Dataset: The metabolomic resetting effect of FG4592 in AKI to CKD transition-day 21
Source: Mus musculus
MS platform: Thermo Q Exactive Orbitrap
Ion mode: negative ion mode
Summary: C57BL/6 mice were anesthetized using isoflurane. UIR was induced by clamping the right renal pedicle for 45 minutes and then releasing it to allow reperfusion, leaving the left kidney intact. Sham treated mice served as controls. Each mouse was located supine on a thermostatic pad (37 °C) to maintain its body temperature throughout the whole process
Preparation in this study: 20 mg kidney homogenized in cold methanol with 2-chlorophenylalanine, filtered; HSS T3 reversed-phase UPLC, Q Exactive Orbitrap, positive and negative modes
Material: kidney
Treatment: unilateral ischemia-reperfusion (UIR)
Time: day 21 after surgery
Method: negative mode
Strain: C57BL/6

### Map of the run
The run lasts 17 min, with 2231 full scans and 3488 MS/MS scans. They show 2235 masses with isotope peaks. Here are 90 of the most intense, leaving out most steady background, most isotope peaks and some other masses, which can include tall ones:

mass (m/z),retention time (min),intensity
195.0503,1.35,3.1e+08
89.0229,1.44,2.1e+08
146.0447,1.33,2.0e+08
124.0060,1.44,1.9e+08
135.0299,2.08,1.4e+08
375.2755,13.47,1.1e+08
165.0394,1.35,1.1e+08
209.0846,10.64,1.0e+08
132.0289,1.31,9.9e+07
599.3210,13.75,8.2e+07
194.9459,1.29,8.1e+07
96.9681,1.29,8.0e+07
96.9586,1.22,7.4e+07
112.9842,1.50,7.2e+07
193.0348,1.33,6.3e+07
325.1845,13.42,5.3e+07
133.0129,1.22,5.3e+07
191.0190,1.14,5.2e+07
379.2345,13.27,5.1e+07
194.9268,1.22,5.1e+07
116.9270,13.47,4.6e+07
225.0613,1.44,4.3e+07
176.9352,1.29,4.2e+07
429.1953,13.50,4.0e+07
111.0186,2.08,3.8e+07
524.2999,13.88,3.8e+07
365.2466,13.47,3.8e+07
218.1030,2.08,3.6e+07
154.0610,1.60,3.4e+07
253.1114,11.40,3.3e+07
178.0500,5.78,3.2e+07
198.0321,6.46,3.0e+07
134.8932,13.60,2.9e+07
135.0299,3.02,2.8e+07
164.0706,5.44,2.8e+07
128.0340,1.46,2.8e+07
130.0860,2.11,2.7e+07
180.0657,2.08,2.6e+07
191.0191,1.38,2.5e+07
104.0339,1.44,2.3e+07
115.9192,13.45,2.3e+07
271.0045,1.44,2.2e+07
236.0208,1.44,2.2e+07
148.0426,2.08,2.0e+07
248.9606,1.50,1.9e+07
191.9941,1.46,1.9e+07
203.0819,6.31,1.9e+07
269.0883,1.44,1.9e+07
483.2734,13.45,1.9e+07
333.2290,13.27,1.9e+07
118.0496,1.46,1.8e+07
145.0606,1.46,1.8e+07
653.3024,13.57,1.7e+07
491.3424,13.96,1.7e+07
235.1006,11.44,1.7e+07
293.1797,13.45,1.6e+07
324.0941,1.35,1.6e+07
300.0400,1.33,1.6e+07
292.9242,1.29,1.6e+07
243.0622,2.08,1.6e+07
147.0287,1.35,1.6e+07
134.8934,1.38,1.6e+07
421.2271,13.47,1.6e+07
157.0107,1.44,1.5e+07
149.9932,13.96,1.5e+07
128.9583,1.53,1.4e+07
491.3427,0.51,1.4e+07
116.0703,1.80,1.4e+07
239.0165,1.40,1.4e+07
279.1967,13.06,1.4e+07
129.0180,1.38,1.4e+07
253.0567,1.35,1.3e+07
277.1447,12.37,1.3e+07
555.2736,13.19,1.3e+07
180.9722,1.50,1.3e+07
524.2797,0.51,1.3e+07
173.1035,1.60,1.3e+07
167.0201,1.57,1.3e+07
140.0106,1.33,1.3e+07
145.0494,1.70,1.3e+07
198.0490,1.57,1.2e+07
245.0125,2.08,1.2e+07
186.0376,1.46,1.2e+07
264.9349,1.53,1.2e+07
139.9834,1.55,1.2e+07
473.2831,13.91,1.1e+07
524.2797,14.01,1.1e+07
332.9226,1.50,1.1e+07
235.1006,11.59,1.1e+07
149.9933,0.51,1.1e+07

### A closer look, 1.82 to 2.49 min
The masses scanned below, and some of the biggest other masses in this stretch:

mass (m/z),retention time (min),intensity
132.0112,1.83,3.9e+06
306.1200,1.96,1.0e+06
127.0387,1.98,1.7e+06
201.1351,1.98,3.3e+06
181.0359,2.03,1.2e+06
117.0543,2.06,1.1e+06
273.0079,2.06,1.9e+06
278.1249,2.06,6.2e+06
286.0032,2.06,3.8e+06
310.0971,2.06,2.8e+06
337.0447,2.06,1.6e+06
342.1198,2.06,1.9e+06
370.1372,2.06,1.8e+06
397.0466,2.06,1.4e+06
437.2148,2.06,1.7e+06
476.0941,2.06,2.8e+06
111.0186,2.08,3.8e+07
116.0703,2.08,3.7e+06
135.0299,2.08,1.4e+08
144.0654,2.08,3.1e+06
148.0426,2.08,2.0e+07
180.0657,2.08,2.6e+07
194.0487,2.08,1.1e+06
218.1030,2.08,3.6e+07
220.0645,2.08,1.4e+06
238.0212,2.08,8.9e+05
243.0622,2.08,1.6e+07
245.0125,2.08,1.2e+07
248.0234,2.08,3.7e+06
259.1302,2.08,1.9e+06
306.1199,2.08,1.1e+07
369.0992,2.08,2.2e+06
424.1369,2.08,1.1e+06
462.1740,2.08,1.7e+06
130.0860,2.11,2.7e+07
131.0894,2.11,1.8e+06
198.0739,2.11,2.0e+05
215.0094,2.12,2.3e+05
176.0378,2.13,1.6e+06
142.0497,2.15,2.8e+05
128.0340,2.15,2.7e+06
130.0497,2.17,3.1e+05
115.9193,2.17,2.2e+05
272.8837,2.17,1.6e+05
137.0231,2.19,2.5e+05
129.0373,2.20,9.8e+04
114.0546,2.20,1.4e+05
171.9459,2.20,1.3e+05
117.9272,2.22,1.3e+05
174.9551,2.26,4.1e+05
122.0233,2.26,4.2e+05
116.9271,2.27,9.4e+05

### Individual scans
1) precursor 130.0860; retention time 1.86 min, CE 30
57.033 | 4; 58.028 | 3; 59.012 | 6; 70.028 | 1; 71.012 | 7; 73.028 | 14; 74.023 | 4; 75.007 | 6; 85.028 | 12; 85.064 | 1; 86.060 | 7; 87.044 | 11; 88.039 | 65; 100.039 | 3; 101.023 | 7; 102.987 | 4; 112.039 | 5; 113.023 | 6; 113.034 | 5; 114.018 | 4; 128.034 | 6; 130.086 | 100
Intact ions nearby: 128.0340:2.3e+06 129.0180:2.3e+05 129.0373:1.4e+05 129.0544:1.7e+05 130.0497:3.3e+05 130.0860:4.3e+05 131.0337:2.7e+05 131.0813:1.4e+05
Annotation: Likely formula C6H13NO2 ([M-H]-, ion C6H12NO2-). (p = 0.96). Class: Carboxylic acids and derivatives.
Peaks:
- 57.033 = C3H5O- (loss of C3H7NO)
- 58.028 = C2H4NO- (loss of C4H8O)
- 59.012 = C2H3O2- (loss of C4H9N)
- 71.012 = C3H3O2- (loss of C3H9N)
- 73.028 = C3H5O2- (loss of C3H7N)
- 74.023 = C2H4NO2- (loss of C4H8)
- 85.028 = C4H5O2- (loss of C2H7N)
- 86.060 = C4H8NO- (loss of C2H4O)
- 87.044 = C4H7O2- (loss of C2H5N)
- 88.039 = C3H6NO2- (loss of C3H6)
- 100.039 = C4H6NO2- (loss of C2H6)
- 130.086 = C6H12NO2- precursor
Structure candidates for C6H13NO2 [M-H]-, most likely first:
- Leucine, CC(C)CC(N)C(=O)O (0.11)
- 2-(propan-2-ylamino)propanoic acid, CC(C)NC(C)C(=O)O (0.06)
- Isoleucine, CCC(C)C(N)C(=O)O (0.04)
- something else (0.79)

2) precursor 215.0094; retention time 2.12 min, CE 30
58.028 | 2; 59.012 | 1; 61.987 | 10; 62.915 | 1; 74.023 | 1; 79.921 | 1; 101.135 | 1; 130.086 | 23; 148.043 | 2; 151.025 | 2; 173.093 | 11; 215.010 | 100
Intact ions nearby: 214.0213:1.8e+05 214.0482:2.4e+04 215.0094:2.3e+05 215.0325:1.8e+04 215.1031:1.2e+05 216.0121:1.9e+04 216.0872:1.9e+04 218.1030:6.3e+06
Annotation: By mass alone: 59.012 C2H3O2-, 58.028 C2H4NO-.

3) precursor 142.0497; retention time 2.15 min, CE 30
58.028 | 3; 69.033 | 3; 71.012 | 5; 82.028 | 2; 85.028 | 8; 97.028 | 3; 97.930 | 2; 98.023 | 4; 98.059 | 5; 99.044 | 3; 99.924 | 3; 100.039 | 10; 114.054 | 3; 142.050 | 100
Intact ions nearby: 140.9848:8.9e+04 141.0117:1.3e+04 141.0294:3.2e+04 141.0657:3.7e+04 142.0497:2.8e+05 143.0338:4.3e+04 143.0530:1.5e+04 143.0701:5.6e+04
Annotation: Tentative composition C6H8NO3-. (p = 0.86).
Peaks:
- 58.028 = C2H4NO- (loss of C4H4O2)
- 69.033 = C4H5O- (loss of C2H3NO2)
- 71.012 = C3H3O2- (loss of C3H5NO)
- 82.028 = C4H4NO- (loss of C2H4O2)
- 85.028 = C4H5O2- (loss of C2H3NO)
- 97.028 = C5H5O2- (loss of CH3NO)
- 98.023 = C4H4NO2- (loss of C2H4O)
- 98.059 = C5H8NO- (loss of CO2)
- 99.044 = C5H7O2- (loss of HNCO)
- 100.039 = C4H6NO2- (loss of C2H2O)
- 114.054 = C5H8NO2- (loss of CO)
- 142.050 = C6H8NO3- precursor

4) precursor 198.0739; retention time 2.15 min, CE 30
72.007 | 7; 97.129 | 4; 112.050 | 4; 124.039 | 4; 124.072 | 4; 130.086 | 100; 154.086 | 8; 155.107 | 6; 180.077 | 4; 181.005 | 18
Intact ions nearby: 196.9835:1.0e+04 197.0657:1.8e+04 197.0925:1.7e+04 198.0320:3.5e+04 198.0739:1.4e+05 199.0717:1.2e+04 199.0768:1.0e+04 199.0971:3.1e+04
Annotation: This mass peaks at the same time as that of scan 1, and together they fit one molecule, C6H13NO2, as [M-H]- there and [M-H+HCOONa]- here. The ion is then C7H13NNaO4-.
Peaks:
- 130.086 = C6H12NO2- (loss of CHNaO2)

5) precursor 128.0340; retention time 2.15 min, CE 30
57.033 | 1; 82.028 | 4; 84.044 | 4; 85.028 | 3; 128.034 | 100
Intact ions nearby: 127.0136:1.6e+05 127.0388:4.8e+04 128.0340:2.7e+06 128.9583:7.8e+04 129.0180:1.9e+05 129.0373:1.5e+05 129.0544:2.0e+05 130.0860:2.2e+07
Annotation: Tentative composition C5H6NO3-. This scan alone may not settle the call. (p = 0.89).
Peaks:
- 57.033 = C3H5O- (loss of C2HNO2)
- 82.028 = C4H4NO- (loss of CH2O2)
- 84.044 = C4H6NO- (loss of CO2)
- 85.028 = C4H5O2- (loss of HNCO)
- 128.034 = C5H6NO3- precursor

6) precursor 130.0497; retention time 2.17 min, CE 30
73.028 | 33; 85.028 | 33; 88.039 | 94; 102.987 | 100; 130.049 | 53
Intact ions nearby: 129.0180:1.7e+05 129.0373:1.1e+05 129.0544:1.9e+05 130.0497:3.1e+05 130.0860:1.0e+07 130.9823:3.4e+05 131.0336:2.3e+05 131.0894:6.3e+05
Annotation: Likely formula C5H9NO3 ([M-H]-, ion C5H8NO3-). This scan alone may not settle the call. (p = 0.83) The spectrum may be mixed.
Peaks:
- 73.028 = C3H5O2- (loss of C2H3NO)
- 85.028 = C4H5O2- (loss of CH3NO)
- 88.039 = C3H6NO2- (loss of C2H2O)
- 130.049 = C5H8NO3- precursor

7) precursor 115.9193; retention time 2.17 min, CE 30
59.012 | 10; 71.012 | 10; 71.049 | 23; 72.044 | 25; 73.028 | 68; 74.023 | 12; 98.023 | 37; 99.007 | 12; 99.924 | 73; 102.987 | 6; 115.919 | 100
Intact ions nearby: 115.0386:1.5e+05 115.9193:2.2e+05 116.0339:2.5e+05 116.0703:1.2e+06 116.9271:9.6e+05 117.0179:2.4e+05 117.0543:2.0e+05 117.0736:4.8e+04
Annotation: No annotation. The spectrum may be mixed.

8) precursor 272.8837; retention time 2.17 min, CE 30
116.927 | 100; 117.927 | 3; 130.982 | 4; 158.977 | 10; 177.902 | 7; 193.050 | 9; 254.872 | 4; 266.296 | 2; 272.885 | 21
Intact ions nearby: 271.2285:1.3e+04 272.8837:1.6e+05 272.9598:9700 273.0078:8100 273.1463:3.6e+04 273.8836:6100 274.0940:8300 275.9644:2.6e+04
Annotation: Reads as inorganic or metal-containing ion. (p = 0.80)

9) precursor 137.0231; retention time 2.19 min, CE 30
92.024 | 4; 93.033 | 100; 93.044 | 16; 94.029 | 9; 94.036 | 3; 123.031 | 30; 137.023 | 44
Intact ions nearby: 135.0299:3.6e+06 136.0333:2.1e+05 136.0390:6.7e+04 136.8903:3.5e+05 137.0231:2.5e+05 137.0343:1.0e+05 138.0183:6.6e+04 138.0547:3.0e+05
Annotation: Candidate ion formulas, none certain: C7H5O3-, score 0.76. The first would be C7H6O3 as [M-H]-. Precursor loses CO2 to 93.033. The spectrum may be mixed.

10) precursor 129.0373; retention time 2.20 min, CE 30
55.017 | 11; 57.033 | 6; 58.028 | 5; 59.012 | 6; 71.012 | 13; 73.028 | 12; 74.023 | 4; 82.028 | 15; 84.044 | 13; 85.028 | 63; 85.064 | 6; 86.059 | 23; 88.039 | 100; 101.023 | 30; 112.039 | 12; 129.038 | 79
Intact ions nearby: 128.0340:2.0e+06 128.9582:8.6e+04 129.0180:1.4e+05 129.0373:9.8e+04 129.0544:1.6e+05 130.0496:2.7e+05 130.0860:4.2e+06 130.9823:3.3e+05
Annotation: Tentative composition C5H6NO3-. What was isolated is the M+1 isotope of that ion. (p = 0.74) The spectrum may be mixed.

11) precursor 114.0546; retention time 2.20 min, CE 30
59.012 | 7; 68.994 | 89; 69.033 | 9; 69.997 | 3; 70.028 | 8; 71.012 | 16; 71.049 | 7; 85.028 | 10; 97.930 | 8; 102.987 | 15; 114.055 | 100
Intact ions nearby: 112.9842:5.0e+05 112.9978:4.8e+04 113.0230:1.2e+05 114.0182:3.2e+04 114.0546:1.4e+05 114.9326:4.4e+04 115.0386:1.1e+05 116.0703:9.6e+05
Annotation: Likely formula C5H9NO2 ([M-H]-, ion C5H8NO2-).

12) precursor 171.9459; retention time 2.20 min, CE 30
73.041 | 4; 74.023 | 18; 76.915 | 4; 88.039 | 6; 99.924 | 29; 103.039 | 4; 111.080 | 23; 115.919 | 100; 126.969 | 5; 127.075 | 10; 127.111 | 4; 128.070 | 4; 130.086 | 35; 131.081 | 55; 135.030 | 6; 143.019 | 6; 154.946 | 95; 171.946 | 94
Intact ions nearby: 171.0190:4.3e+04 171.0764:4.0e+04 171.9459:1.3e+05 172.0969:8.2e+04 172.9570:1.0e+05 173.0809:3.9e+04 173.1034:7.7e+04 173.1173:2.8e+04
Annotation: No annotation.

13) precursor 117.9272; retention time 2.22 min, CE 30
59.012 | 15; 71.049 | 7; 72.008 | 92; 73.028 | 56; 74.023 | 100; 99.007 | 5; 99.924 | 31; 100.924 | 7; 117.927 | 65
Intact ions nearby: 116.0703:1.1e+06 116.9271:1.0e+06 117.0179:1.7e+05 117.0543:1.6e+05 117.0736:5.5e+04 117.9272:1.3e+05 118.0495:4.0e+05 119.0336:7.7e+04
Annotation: No confident match or formula. The spectrum may be mixed.

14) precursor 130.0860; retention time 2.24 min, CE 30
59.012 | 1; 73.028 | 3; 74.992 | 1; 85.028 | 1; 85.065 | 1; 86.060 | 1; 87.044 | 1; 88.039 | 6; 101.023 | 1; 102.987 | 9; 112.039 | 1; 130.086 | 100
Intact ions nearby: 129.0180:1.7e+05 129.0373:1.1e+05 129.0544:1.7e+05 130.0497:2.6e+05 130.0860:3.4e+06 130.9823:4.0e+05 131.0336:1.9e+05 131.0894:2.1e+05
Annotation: Likely formula C6H13NO2 ([M-H]-, ion C6H12NO2-). (p = 0.86).
Peaks:
- 59.012 = C2H3O2- (loss of C4H9N)
- 73.028 = C3H5O2- (loss of C3H7N)
- 85.028 = C4H5O2- (loss of C2H7N)
- 85.065 = C5H9O- (loss of CH3NO)
- 86.060 = C4H8NO- (loss of C2H4O)
- 87.044 = C4H7O2- (loss of C2H5N)
- 88.039 = C3H6NO2- (loss of C3H6)
- 130.086 = C6H12NO2- precursor

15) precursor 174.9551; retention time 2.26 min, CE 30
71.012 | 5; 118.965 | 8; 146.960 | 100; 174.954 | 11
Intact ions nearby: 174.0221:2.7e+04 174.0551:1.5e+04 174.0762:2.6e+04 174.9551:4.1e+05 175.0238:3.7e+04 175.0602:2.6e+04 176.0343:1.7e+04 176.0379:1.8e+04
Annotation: Reads as inorganic or metal-containing ion. (p = 0.80)

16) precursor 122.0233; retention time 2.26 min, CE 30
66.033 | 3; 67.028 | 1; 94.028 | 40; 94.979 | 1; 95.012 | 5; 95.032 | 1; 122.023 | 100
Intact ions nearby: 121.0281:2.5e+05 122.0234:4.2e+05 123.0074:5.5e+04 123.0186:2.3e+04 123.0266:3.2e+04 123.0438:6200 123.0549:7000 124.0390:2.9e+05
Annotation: Likely formula C6H5NO2 ([M-H]-, ion C6H4NO2-). (p = 0.89).
Peaks:
- 66.033 = C4H4N- (loss of C2O2)
- 94.028 = C5H4NO- (loss of CO)
- 95.012 = C5H3O2- (loss of HCN)
- 122.023 = C6H4NO2- precursor

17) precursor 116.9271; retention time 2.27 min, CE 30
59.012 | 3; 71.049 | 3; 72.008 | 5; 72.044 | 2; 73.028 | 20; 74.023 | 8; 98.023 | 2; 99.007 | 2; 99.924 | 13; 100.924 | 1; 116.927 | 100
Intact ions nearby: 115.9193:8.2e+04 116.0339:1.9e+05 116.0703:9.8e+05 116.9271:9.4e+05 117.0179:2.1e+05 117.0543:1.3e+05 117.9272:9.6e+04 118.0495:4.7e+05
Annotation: No annotation.

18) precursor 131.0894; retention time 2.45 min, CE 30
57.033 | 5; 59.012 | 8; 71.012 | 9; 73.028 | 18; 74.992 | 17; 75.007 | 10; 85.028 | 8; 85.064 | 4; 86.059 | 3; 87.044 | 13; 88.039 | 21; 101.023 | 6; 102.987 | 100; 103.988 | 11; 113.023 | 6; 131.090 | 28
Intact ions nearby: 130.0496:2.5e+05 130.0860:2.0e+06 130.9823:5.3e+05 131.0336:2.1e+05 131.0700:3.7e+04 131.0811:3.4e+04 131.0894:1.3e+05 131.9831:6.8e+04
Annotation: Tentative composition C6H12NO2-. What was isolated is the M+1 isotope of that ion. The spectrum may be mixed.

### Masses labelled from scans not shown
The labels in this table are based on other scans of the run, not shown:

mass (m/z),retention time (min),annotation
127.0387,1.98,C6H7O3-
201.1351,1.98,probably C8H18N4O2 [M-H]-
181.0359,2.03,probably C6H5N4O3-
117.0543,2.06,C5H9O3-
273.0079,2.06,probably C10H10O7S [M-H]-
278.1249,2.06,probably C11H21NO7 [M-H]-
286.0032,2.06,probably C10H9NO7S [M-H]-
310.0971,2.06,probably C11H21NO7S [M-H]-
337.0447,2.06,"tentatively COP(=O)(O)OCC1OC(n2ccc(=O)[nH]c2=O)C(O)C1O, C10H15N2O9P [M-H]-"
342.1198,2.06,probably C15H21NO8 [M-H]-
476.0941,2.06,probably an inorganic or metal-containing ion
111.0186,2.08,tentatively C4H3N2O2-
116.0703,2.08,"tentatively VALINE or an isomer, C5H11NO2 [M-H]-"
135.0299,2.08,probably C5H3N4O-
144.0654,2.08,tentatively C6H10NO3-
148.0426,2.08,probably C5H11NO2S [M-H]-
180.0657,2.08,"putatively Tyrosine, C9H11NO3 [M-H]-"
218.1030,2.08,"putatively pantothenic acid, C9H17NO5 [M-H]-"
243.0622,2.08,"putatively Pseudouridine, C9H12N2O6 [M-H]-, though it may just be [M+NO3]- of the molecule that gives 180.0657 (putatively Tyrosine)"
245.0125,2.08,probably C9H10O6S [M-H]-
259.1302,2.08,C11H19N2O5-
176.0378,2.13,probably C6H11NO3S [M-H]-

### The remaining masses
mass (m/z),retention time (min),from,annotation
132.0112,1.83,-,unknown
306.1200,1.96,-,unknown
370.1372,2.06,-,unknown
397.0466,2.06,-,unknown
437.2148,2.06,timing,probably [2M-H]- of the molecule that gives 218.1030 (putatively pantothenic acid)
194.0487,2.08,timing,probably [M+HCOO]- of the molecule that gives 148.0426 (C5H11NO2S)
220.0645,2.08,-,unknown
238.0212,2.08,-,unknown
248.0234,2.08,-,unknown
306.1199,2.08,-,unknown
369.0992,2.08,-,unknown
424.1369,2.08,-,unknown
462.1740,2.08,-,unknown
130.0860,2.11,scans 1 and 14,probably C6H13NO2 [M-H]-
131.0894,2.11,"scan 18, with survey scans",probably an isotope peak of 130.0860
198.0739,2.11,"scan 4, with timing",probably [M-H+CH3COONa]- of the molecule that gives 116.0703 (tentatively VALINE or an isomer)
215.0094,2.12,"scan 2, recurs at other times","unknown (perhaps background, or a peak's tail)"
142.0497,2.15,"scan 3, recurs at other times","tentatively C6H8NO3- (perhaps background, or a peak's tail)"
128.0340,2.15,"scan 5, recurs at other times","tentatively C5H6NO3- (perhaps background, or a peak's tail)"
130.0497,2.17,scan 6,probably C5H9NO3 [M-H]- (the spectrum may be mixed)
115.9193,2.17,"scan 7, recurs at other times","unknown (perhaps background, or a peak's tail)"
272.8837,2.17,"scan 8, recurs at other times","probably an inorganic or metal-containing ion (perhaps background, or a peak's tail)"
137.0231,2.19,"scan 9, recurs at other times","unknown (perhaps background, or a peak's tail)"
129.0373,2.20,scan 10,perhaps an isotope peak of C5H6NO3-
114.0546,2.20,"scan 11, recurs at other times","probably C5H9NO2 [M-H]- (perhaps background, or a peak's tail)"
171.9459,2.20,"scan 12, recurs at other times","unknown (perhaps background, or a peak's tail)"
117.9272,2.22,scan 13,unknown
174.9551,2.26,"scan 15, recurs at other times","probably an inorganic or metal-containing ion (perhaps background, or a peak's tail)"
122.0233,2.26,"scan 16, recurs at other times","probably C6H5NO2 [M-H]- (perhaps background, or a peak's tail)"
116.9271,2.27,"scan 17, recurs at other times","unknown (perhaps background, or a peak's tail)"

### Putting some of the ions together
- At 2.08 min, 2 masses probably come from one molecule, putatively pantothenic acid (C9H17NO5): 218.1030 [M-H]- and 437.2148 [2M-H]-.
- At 2.08 min, 2 masses probably come from one molecule, tentatively VALINE or an isomer (C5H11NO2): 116.0703 [M-H]- and 198.0739 [M-H+CH3COONa]-.
- At 2.08 min, 2 masses probably come from one molecule, C5H11NO2S: 148.0426 [M-H]- and 194.0487 [M+HCOO]-.